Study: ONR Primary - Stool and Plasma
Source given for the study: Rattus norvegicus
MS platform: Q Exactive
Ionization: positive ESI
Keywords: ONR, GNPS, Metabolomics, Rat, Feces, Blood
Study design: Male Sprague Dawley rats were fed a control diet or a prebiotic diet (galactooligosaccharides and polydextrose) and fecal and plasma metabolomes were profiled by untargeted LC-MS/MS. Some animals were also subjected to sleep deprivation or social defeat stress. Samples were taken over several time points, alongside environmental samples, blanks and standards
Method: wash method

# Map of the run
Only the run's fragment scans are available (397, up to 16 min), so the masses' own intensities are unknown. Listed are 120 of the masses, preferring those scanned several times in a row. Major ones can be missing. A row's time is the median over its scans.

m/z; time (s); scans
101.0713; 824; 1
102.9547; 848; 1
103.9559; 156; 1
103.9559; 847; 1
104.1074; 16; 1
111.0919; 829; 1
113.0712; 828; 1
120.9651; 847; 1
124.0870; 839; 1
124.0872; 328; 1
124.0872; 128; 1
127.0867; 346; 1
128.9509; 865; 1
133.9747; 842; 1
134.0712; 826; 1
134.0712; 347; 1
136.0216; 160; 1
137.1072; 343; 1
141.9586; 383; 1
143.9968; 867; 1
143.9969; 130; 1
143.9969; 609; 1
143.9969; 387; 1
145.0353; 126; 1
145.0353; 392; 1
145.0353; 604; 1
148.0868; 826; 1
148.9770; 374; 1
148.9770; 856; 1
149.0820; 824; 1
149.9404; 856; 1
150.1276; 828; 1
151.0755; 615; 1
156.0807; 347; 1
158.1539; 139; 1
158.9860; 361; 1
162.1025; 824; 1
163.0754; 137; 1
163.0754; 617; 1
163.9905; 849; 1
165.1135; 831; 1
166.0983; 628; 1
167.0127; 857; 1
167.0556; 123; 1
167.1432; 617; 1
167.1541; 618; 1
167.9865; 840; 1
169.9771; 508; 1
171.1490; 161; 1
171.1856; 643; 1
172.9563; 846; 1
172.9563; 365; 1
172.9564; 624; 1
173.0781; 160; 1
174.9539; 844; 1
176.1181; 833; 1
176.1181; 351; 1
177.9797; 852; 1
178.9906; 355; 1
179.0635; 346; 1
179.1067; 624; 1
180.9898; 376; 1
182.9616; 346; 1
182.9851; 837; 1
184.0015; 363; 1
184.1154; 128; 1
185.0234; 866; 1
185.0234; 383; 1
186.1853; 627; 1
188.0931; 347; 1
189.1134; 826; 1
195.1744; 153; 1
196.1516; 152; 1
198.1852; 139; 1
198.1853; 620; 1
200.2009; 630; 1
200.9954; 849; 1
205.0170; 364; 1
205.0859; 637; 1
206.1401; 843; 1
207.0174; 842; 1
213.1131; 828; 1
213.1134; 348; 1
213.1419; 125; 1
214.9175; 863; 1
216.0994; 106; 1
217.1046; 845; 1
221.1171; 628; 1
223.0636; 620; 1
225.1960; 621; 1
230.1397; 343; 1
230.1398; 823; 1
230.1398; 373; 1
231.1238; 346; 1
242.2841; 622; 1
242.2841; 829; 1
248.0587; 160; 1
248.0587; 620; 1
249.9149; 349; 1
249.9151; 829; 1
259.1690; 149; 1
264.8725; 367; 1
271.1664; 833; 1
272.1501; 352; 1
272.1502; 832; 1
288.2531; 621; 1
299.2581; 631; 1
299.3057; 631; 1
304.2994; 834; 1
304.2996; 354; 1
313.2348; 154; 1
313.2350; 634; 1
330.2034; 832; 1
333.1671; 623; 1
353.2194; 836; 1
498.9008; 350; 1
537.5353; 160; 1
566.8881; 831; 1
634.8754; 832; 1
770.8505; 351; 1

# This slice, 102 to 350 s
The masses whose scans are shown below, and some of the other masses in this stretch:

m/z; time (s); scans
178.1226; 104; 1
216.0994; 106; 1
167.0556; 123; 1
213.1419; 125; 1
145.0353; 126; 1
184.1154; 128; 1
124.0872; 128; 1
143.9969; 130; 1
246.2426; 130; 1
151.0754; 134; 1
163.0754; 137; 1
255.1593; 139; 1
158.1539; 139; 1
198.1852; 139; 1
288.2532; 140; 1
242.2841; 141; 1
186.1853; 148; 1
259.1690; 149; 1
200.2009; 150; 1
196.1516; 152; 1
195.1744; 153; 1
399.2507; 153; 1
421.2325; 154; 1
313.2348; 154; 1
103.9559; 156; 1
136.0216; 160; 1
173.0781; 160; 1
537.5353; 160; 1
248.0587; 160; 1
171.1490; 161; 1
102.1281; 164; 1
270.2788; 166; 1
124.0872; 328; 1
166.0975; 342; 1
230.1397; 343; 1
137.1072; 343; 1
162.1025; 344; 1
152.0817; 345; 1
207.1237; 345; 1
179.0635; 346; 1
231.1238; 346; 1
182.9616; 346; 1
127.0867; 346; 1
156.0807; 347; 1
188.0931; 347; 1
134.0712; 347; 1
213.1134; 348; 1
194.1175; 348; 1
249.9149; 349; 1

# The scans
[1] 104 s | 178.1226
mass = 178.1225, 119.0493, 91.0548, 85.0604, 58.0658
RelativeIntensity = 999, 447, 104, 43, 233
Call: Ion formula C11H16NO+; adduct and structure open.
Peak formulas, by exact mass: 58.0658: C3H8N+; 91.0548: C7H7+; 119.0493: C8H7O+; 178.1225: C11H16NO+ (precursor)
Candidates for C11H16NO [M]+, with the chance of each: (3-formylphenyl)methyl-trimethylazanium, C[N+](C)(C)Cc1cccc(C=O)c1 (18%); (2-formylphenyl)methyl-trimethylazanium, C[N+](C)(C)Cc1ccccc1C=O (18%); trimethyl(phenacyl)azanium, C[N+](C)(C)CC(=O)c1ccccc1 (16%); (4-formylphenyl)methyl-trimethylazanium, C[N+](C)(C)Cc1ccc(C=O)cc1 (4%); other (44%)

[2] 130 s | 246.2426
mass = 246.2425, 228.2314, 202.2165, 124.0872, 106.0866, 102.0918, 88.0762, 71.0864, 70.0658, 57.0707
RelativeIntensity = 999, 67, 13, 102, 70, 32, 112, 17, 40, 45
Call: Ion formula C14H32NO2+; adduct and structure open. Class: Fatty Acyls.
Peak formulas, by exact mass: 57.0707: C4H9+; 71.0864: C5H11+; 202.2165: C12H28NO+; 246.2425: C14H32NO2+ (precursor)

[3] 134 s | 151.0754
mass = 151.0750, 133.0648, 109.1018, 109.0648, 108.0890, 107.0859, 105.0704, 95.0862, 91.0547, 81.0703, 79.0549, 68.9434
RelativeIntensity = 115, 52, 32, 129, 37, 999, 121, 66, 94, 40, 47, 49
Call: Ion C9H11O2+, likely [M+H]+ of C9H10O2; structure open. Class: Benzene and substituted derivatives.
Peak formulas, by exact mass: 79.0549: C6H7+; 91.0547: C7H7+; 95.0862: C7H11+; 105.0704: C8H9+; 107.0859: C8H11+; 109.0648: C7H9O+; 133.0648: C9H9O+; 151.0750: C9H11O2+ (precursor)
Candidates for C9H10O2 [M+H]+, with the chance of each: 3,4-Dimethylbenzoic acid, Cc1ccc(C(=O)O)cc1C (11%); Hydrocinnamic acid, O=C(O)CCc1ccccc1 (9%); 3,5-dimethylbenzoic acid, Cc1cc(C)cc(C(=O)O)c1 (8%); 2,3-dimethylbenzoic acid, Cc1cccc(C(=O)O)c1C (7%); 2,4-dimethylbenzoic acid, Cc1ccc(C(=O)O)c(C)c1 (5%); other (60%)

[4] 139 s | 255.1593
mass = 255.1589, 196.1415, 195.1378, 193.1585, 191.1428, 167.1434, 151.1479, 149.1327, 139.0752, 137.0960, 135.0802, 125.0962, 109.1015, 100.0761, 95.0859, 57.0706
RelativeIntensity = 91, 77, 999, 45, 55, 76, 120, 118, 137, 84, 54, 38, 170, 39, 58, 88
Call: Ion formula C14H23O4+; adduct and structure open.
Peak formulas, by exact mass: 57.0706: C4H9+; 95.0859: C7H11+; 109.1015: C8H13+; 135.0802: C9H11O+; 137.0960: C9H13O+; 139.0752: C8H11O2+; 149.1327: C11H17+; 151.1479: C11H19+; 167.1434: C11H19O+; 191.1428: C13H19O+; 193.1585: C13H21O+; 195.1378: C12H19O2+; 255.1589: C14H23O4+ (precursor)

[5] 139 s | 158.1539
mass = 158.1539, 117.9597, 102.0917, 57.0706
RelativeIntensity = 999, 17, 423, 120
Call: Ion C9H20NO+, likely [M+H]+ of C9H19NO; structure open.
Peak formulas, by exact mass: 57.0706: C4H9+; 102.0917: C5H12NO+; 158.1539: C9H20NO+ (precursor)

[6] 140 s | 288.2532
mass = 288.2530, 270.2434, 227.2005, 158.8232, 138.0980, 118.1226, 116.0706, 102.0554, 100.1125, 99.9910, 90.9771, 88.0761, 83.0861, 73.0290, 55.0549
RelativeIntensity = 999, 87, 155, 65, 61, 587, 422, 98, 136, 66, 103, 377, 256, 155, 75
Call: Ion C16H34NO3+, likely [M+H]+ of C16H33NO3; structure open.
Peak formulas, by exact mass: 55.0549: C4H7+; 73.0290: C3H5O2+; 83.0861: C6H11+; 88.0761: C4H10NO+; 100.1125: C6H14N+; 102.0554: C4H8NO2+; 116.0706: C5H10NO2+; 118.1226: C6H16NO+; 227.2005: C14H27O2+; 270.2434: C16H32NO2+; 288.2530: C16H34NO3+ (precursor)

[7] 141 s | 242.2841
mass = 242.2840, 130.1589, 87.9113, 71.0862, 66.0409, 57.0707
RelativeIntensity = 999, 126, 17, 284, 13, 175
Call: Ion formula C16H36N+; adduct and structure open. Class: Organonitrogen compounds.
Peak formulas, by exact mass: 57.0707: C4H9+; 71.0862: C5H11+; 130.1589: C8H20N+; 242.2840: C16H36N+ (precursor)

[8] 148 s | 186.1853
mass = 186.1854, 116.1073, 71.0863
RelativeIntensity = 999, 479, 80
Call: Ion C11H24NO+, likely [M+H]+ of C11H23NO; structure open.
Peak formulas, by exact mass: 71.0863: C5H11+; 116.1073: C6H14NO+; 186.1854: C11H24NO+ (precursor)
Candidates for C11H23NO [M+H]+, with the chance of each: 4-methyl-N-(2-methylbutyl)pentanamide, CCC(C)CNC(=O)CCC(C)C (18%); CCC(C)CNC(=O)C(C)C(C)C (in silico) (13%); N-[(2S)-2-methylbutyl]hexanamide, CCCCCC(=O)NCC(C)CC (11%); N-pentylhexanamide, CCCCCNC(=O)CCCCC (5%); 3-methyl-N-(2-methylbutyl)pentanamide, CCC(C)CNC(=O)CC(C)CC (3%); other (50%)

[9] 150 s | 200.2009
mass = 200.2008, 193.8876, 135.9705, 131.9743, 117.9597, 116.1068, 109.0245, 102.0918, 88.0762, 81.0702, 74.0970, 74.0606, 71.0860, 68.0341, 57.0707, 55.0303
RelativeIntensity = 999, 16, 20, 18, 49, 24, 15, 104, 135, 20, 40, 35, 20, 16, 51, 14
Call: Ion C12H26NO+, likely [M+H]+ of C12H25NO; structure open. Class: Fatty Acyls.
Peak formulas, by exact mass: 57.0707: C4H9+; 71.0860: C5H11+; 74.0606: C3H8NO+; 74.0970: C4H12N+; 81.0702: C6H9+; 88.0762: C4H10NO+; 102.0918: C5H12NO+; 116.1068: C6H14NO+; 200.2008: C12H26NO+ (precursor)
Candidates for C12H25NO [M+H]+, with the chance of each: Dodecanamide, CCCCCCCCCCCC(N)=O (22%); N,N-Dimethyldecanamide, CCCCCCCCCC(=O)N(C)C (6%); other (72%)

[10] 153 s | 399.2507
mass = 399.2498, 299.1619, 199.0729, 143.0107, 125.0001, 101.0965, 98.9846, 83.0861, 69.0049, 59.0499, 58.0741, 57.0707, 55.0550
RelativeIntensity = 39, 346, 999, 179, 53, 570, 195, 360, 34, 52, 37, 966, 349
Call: Tentatively Tri(butoxyethyl)phosphate, CCCCOCCOP(=O)(OCCOCCCC)OCCOCCCC (C18H39O7P, [M+H]+).
Peak formulas, by exact mass: 55.0550: C4H7+; 57.0707: C4H9+; 59.0499: C3H7O+; 83.0861: C6H11+; 98.9846: H4O4P+; 101.0965: C6H13O+; 125.0001: C2H6O4P+; 143.0107: C2H8O5P+; 199.0729: C6H16O5P+; 299.1619: C12H28O6P+; 399.2498: C18H40O7P+ (precursor)
Candidates for C18H39O7P [M+H]+, with the chance of each: Tri(butoxyethyl)phosphate, CCCCOCCOP(=O)(OCCOCCCC)OCCOCCCC (57%); other (43%)

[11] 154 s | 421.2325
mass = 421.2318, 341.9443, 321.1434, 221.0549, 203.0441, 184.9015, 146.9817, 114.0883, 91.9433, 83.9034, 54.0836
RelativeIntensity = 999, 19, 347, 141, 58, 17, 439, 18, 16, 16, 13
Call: Comes out with scan 10, and the two masses fit one molecule, C18H39O7P, as [M+H]+ there and [M+Na]+ here. So this ion is probably C18H39NaO7P+.
Peak formulas, by exact mass: 146.9817: C2H5NaO4P+; 203.0441: C6H13NaO4P+; 221.0549: C6H15NaO5P+; 321.1434: C12H27NaO6P+; 421.2318: C18H39NaO7P+ (precursor)

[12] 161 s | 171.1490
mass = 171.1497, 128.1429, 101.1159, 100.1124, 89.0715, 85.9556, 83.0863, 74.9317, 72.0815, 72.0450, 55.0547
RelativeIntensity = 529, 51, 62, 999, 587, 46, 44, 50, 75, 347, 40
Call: Ion C9H19N2O+, likely [M+H]+ of C9H18N2O; structure open.
Peak formulas, by exact mass: 55.0547: C4H7+; 72.0450: C3H6NO+; 72.0815: C4H10N+; 83.0863: C6H11+; 89.0715: C3H9N2O+; 100.1124: C6H14N+; 128.1429: C8H18N+; 171.1497: C9H19N2O+ (precursor)

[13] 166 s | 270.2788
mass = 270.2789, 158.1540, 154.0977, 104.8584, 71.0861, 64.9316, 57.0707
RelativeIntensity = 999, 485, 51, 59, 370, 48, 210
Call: Ion C17H36NO+, likely [M+H]+ of C17H35NO; structure open.
Peak formulas, by exact mass: 57.0707: C4H9+; 71.0861: C5H11+; 158.1540: C9H20NO+; 270.2789: C17H36NO+ (precursor)
Candidates for C17H35NO [M+H]+, with the chance of each: N,N-bis(2-ethylhexyl)formamide, CCCCC(CC)CN(C=O)CC(CC)CCCC (15%); N,N-dioctylformamide, CCCCCCCCN(C=O)CCCCCCCC (6%); N-octylnonanamide, CCCCCCCCNC(=O)CCCCCCCC (4%); other (75%)

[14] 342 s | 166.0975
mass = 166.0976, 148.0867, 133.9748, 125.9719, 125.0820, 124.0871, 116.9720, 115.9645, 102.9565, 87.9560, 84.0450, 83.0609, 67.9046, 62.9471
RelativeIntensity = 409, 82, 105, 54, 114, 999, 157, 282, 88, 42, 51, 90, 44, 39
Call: Ion C8H12N3O+, likely [M+H]+ of C8H11N3O; structure open.
Peak formulas, by exact mass: 83.0609: C4H7N2+; 84.0450: C4H6NO+; 124.0871: C6H10N3+; 148.0867: C8H10N3+; 166.0976: C8H12N3O+ (precursor)

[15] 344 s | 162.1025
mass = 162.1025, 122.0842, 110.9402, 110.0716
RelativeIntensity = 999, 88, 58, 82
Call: Ion C9H12N3+, likely [M+H]+ of C9H11N3; structure open.
Peak formulas, by exact mass: 110.0716: C5H8N3+; 122.0842: C7H10N2+•; 162.1025: C9H12N3+ (precursor)

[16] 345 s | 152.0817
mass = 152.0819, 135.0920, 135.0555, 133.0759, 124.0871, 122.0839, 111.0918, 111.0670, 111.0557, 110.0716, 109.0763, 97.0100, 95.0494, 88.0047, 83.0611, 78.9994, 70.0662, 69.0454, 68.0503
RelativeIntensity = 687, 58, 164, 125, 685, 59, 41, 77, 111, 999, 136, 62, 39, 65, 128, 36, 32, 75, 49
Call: Ion formula C7H10N3O+; adduct and structure open.
Peak formulas, by exact mass: 68.0503: C4H6N+; 69.0454: C3H5N2+; 83.0611: C4H7N2+; 109.0763: C6H9N2+; 110.0716: C5H8N3+; 111.0557: C5H7N2O+; 124.0871: C6H10N3+; 135.0555: C7H7N2O+; 152.0819: C7H10N3O+ (precursor)

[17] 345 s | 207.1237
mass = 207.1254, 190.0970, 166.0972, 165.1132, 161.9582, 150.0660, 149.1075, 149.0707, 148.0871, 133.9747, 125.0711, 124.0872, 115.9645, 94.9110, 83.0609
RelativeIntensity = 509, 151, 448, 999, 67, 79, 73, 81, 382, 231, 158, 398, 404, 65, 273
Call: Ion formula C10H15N4O+; adduct and structure open.
Peak formulas, by exact mass: 83.0609: C4H7N2+; 124.0872: C6H10N3+; 125.0711: C6H9N2O+; 148.0871: C8H10N3+; 149.0707: C8H9N2O+; 149.1075: C9H13N2+; 150.0660: C7H8N3O+; 165.1132: C8H13N4+; 166.0972: C8H12N3O+; 190.0970: C10H12N3O+; 207.1254: C10H15N4O+ (precursor)

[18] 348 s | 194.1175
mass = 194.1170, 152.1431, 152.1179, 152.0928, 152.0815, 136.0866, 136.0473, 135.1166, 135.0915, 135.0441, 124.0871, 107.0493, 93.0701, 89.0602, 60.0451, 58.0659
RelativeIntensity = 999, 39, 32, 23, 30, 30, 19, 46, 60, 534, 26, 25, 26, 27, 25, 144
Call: Ion formula C11H16NO2+; adduct and structure open.
Peak formulas, by exact mass: 58.0659: C3H8N+; 60.0451: C2H6NO+; 93.0701: C7H9+; 107.0493: C7H7O+; 135.0441: C8H7O2+; 135.1166: C10H15+; 194.1170: C11H16NO2+ (precursor)
Candidates for C11H16NO2 [M]+, with the chance of each: (4-carboxyphenyl)methyl-trimethylazanium, C[N+](C)(C)Cc1ccc(C(=O)O)cc1 (21%); other (79%)

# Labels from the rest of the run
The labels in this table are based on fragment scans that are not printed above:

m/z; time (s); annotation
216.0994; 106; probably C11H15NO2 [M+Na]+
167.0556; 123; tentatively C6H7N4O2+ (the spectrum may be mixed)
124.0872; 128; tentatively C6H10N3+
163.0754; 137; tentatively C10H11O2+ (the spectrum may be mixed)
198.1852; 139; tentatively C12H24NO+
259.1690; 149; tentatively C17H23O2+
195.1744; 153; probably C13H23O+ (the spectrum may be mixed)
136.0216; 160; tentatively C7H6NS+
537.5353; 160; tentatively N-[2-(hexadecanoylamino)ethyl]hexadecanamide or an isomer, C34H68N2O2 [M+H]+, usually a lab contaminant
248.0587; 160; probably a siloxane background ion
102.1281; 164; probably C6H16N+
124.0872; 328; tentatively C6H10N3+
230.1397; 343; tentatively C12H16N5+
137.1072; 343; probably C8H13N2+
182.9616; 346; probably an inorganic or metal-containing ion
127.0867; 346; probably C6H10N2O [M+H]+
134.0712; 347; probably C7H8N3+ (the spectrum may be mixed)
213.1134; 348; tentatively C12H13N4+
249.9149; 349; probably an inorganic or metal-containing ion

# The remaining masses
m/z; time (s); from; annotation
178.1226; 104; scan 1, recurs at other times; C11H16NO+ (perhaps background, or a peak's tail)
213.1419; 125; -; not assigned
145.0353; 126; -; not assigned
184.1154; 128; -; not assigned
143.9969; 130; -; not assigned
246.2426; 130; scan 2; C14H32NO2+
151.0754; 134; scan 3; probably C9H10O2 [M+H]+
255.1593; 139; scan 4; C14H23O4+
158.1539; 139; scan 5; probably C9H19NO [M+H]+
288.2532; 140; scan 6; probably C16H33NO3 [M+H]+
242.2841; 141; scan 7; C16H36N+
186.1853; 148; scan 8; probably C11H23NO [M+H]+
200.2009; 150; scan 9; probably C12H25NO [M+H]+
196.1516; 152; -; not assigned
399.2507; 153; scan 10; tentatively Tri(butoxyethyl)phosphate, C18H39O7P [M+H]+, usually a lab contaminant
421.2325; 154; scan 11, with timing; probably [M+Na]+ of the molecule that gives 399.2507 (tentatively Tri(butoxyethyl)phosphate), usually a lab contaminant
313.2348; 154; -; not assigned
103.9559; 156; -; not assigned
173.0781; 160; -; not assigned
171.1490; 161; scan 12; probably C9H18N2O [M+H]+
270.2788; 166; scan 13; probably C17H35NO [M+H]+
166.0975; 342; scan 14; probably C8H11N3O [M+H]+
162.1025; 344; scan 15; probably C9H11N3 [M+H]+
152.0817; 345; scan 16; C7H10N3O+
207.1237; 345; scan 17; C10H15N4O+
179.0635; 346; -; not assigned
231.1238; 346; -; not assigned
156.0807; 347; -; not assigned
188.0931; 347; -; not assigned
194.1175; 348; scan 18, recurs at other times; C11H16NO2+ (perhaps background, or a peak's tail)

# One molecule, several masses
- At 153 s, 2 masses probably come from one molecule, tentatively Tri(butoxyethyl)phosphate (C18H39O7P), usually a lab contaminant: 399.2507 [M+H]+ and 421.2325 [M+Na]+.